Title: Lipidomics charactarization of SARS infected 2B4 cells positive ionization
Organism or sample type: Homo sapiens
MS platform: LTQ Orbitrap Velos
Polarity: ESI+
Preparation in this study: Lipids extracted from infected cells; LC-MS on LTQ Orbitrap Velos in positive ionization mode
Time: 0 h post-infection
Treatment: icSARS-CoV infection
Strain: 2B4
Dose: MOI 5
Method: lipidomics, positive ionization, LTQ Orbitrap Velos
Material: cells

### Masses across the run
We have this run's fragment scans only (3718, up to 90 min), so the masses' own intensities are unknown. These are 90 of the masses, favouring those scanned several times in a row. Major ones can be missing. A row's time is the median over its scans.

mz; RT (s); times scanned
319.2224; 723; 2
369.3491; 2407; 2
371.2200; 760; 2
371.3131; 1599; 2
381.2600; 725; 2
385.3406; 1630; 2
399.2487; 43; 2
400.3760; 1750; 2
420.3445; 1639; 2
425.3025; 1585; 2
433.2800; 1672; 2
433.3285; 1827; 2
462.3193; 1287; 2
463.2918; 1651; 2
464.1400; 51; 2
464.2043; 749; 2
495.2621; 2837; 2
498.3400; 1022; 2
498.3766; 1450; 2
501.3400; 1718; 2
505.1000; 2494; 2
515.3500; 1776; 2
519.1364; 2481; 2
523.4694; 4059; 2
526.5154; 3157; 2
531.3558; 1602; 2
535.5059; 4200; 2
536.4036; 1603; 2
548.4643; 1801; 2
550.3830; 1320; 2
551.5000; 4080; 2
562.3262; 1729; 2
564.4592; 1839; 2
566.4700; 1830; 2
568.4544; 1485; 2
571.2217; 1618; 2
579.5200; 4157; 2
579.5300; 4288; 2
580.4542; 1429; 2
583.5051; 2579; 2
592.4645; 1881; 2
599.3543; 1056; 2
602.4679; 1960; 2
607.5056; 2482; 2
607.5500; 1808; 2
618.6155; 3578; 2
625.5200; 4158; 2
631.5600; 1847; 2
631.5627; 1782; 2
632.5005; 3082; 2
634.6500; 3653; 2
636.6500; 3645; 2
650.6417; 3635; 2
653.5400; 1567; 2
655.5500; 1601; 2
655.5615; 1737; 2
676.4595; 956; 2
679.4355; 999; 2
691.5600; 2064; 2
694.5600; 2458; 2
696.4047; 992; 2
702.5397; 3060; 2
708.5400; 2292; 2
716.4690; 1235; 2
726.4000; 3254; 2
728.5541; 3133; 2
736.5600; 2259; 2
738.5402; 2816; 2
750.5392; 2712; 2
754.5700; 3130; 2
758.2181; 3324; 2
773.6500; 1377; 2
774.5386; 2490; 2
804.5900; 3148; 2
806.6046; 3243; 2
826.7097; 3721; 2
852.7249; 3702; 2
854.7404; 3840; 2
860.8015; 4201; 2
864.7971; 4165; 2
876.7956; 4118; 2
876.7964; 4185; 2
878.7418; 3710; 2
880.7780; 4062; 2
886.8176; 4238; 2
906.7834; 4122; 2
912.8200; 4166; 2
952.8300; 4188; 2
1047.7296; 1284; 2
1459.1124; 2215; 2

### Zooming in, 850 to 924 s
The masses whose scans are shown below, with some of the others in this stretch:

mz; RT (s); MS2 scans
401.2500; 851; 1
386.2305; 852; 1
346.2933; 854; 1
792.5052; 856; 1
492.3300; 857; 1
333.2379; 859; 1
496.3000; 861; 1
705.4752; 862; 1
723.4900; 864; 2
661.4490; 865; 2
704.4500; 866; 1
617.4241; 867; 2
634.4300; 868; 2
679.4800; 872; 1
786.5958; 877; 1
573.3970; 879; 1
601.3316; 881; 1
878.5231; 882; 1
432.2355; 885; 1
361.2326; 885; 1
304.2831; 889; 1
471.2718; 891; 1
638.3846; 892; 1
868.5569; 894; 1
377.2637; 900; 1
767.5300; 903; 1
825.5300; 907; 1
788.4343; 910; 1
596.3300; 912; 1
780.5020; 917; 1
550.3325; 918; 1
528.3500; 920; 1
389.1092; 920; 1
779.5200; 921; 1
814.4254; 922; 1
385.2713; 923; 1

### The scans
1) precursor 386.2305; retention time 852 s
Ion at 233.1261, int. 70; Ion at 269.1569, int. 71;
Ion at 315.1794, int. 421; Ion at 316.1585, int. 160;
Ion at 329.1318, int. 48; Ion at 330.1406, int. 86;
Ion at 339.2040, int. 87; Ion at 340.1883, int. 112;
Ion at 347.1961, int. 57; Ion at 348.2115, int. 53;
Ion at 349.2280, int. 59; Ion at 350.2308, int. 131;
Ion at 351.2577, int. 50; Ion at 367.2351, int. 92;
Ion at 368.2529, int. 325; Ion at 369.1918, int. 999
Tentative composition C23H32NO4+. A better scan would help confirm this.

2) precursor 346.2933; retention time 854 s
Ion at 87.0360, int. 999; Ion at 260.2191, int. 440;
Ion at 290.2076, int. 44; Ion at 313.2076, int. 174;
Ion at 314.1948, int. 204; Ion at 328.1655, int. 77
Tentative composition C19H40NO4+. A better scan would help confirm this. Some main peaks are unassigned, so the spectrum may be mixed.

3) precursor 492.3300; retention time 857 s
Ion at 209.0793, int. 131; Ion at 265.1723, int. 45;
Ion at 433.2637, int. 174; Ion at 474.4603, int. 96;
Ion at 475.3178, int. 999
Composition C28H46NO6+; not identified further. A better scan would help confirm this. Some main peaks are unassigned, so the spectrum may be mixed.

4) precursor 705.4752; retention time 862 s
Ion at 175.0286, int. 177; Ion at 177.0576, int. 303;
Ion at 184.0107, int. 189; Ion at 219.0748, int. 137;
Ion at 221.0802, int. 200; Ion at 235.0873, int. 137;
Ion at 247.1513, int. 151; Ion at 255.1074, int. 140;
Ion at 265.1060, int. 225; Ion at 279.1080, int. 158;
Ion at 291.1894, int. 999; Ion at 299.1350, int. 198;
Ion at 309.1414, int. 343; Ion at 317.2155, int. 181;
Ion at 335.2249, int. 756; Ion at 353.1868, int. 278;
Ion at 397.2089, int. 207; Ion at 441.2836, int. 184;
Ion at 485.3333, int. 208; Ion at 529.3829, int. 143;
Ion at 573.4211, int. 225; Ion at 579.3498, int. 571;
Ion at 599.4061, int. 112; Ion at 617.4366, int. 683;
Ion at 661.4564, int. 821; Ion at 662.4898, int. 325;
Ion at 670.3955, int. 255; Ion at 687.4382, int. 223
Tentative composition C37H69O12+. A better scan would help confirm this.

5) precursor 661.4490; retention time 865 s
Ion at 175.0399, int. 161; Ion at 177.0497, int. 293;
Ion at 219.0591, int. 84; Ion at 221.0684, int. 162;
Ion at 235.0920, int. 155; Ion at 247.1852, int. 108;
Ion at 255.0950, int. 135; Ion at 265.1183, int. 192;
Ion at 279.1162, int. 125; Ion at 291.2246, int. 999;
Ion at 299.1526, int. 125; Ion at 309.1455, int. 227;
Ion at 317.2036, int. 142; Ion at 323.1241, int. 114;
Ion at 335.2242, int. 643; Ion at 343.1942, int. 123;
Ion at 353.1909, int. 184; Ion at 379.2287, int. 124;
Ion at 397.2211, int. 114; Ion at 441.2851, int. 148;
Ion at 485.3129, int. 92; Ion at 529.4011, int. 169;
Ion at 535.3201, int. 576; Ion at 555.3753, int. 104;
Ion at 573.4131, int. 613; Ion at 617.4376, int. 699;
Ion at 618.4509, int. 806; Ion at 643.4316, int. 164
Tentative composition C35H65O11+. A better scan would help confirm this. Some main peaks are unassigned, so the spectrum may be mixed.

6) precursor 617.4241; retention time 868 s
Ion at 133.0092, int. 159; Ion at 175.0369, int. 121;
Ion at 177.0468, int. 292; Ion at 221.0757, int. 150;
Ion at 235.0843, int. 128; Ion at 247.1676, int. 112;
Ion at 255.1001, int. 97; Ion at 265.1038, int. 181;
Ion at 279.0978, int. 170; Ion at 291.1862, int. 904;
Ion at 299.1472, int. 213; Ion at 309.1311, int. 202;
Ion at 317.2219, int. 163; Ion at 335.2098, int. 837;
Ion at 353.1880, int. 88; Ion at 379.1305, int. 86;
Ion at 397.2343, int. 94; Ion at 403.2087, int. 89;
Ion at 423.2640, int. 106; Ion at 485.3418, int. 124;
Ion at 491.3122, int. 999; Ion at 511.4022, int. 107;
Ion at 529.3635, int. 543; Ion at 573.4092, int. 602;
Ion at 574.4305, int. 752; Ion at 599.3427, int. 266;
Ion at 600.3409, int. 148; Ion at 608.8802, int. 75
Composition C33H61O10+; not identified further. A better scan would help confirm this. Some main peaks are unassigned, so the spectrum may be mixed.

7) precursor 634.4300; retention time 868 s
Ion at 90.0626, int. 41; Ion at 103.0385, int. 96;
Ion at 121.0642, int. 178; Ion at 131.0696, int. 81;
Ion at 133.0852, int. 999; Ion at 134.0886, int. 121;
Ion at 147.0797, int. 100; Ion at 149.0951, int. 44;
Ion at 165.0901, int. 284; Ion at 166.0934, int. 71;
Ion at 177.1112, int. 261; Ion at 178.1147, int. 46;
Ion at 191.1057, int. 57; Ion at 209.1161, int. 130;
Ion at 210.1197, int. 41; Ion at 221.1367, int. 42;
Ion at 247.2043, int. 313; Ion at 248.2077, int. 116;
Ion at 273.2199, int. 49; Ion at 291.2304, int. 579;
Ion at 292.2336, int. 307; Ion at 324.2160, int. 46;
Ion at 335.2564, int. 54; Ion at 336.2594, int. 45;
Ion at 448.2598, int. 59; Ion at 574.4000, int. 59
Low-mass fragments fit 133.0852 C6H13O3+, 131.0696 C6H11O3+, 121.0642 C8H9O+, 103.0385 C4H7O3+. Possible markers: 133.0852 (polyethylene glycol unit). No formula scored well. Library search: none. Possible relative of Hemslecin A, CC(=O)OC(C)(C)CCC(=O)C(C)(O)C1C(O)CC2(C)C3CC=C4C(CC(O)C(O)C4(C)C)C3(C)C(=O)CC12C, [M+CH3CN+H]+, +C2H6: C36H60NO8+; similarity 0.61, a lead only.

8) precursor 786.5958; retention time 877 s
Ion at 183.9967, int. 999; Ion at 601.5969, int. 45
Tentative composition C44H85NO8P+. Some main peaks are unassigned, so the spectrum may be mixed.

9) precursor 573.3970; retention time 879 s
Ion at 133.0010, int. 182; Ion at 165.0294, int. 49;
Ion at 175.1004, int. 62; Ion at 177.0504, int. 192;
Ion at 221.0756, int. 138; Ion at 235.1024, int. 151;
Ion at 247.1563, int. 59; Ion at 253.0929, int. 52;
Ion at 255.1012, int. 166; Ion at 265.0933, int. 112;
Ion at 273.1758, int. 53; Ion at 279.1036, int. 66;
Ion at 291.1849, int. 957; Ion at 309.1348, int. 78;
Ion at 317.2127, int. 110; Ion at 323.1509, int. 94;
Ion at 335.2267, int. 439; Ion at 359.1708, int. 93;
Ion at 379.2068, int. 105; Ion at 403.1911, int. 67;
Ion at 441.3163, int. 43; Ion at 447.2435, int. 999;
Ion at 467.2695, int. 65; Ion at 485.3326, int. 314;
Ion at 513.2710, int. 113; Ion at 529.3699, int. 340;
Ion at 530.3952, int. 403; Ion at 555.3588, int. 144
Tentative composition C31H57O9+. A better scan would help confirm this. Some main peaks are unassigned, so the spectrum may be mixed.

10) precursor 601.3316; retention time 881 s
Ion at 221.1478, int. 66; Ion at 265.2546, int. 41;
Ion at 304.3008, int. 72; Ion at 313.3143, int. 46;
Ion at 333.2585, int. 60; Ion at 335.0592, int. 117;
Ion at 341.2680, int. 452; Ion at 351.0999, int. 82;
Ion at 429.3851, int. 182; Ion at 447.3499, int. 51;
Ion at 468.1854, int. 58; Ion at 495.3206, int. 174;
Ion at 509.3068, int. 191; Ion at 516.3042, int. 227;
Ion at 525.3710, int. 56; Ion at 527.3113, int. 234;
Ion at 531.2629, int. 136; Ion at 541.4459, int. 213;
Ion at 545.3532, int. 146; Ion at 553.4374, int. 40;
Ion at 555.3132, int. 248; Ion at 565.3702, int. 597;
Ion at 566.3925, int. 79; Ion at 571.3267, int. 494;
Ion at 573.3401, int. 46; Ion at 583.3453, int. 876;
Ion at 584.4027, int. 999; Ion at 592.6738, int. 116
Composition C27H54O12P+; not identified further. A better scan would help confirm this. Some main peaks are unassigned, so the spectrum may be mixed.

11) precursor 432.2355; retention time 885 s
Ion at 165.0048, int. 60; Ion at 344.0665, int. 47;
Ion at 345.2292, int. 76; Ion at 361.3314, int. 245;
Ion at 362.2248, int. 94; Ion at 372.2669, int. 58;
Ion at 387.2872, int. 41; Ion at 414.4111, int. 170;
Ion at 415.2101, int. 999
Tentative composition C24H34NO6+. Confidence 0.54.
Annotated peaks: 415.2101 C24H31O6+ (NH3 lost)

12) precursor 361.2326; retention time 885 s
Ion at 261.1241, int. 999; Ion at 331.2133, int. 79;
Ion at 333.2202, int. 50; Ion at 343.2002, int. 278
Composition C20H34NaO4+; not identified further. Another ion of the same compound would help confirm this. Some main peaks are unassigned, so the spectrum may be mixed.

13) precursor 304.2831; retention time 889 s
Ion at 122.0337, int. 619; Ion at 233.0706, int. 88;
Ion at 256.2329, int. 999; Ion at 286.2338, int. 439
Tentative composition C17H38NO3+. A better scan would help confirm this. Some main peaks are unassigned, so the spectrum may be mixed.

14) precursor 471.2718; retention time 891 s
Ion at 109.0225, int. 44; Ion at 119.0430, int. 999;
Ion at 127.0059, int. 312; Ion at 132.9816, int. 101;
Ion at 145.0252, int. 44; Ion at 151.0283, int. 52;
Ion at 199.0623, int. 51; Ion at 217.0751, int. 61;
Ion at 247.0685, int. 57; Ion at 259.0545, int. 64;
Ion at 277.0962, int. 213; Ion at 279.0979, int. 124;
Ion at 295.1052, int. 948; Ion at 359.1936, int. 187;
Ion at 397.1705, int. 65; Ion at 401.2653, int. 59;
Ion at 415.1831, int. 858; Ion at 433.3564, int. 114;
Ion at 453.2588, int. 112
Tentative composition C28H39O6+. A better scan would help confirm this. Some main peaks are unassigned, so the spectrum may be mixed.

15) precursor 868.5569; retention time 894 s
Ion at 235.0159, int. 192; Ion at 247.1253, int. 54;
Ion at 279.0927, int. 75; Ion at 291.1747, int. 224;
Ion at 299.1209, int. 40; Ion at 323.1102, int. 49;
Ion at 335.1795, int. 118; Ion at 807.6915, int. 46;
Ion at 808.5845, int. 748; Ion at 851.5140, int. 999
Composition C43H82NO16+; not identified further. A better scan would help confirm this.

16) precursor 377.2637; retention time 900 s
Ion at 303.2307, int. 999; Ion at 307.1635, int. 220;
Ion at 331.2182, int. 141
Tentative composition C21H38NaO4+. A better scan would help confirm this. Confidence 0.75.
Annotated peaks: 303.2307 C20H31O2+

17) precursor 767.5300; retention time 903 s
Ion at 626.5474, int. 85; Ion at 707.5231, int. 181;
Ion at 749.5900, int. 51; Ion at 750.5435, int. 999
Tentative composition C39H76NO13+. What was isolated is the M+1 isotope of that ion.

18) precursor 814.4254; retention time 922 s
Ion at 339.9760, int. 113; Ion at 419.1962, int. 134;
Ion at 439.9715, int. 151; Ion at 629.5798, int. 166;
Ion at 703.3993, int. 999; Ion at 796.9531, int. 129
Composition C51H60NO8+; not identified further. Confidence 0.93. Likely class: Benzene and substituted derivatives. A better scan would help confirm this.

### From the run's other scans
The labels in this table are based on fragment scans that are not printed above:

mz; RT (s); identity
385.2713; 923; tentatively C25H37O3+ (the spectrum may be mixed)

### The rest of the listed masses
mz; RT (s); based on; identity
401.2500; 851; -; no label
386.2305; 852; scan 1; tentatively C23H32NO4+
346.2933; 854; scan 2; tentatively C19H40NO4+ (the spectrum may be mixed)
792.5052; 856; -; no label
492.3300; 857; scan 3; probably C28H46NO6+ (the spectrum may be mixed)
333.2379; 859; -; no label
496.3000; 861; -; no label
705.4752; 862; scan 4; tentatively C37H69O12+
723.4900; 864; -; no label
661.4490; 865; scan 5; tentatively C35H65O11+ (the spectrum may be mixed)
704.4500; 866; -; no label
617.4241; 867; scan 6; probably C33H61O10+ (the spectrum may be mixed)
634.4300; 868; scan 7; no label
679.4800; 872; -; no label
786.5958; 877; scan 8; tentatively C44H85NO8P+ (the spectrum may be mixed)
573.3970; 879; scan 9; tentatively C31H57O9+ (the spectrum may be mixed)
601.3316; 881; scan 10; probably C27H54O12P+ (the spectrum may be mixed)
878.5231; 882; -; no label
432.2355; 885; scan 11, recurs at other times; tentatively C24H34NO6+ (perhaps background, or a peak's tail)
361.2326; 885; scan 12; probably C20H34NaO4+ (the spectrum may be mixed)
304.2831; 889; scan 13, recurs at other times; tentatively C17H38NO3+ (the spectrum may be mixed) (perhaps background, or a peak's tail)
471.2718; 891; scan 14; tentatively C28H39O6+ (the spectrum may be mixed)
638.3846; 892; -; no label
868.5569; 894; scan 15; probably C43H82NO16+
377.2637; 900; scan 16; tentatively C21H38NaO4+
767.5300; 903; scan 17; perhaps an isotope peak of C39H76NO13+
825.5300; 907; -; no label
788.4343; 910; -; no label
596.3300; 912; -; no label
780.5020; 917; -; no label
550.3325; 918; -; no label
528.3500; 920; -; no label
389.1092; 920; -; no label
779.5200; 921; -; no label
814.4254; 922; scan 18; probably C51H60NO8+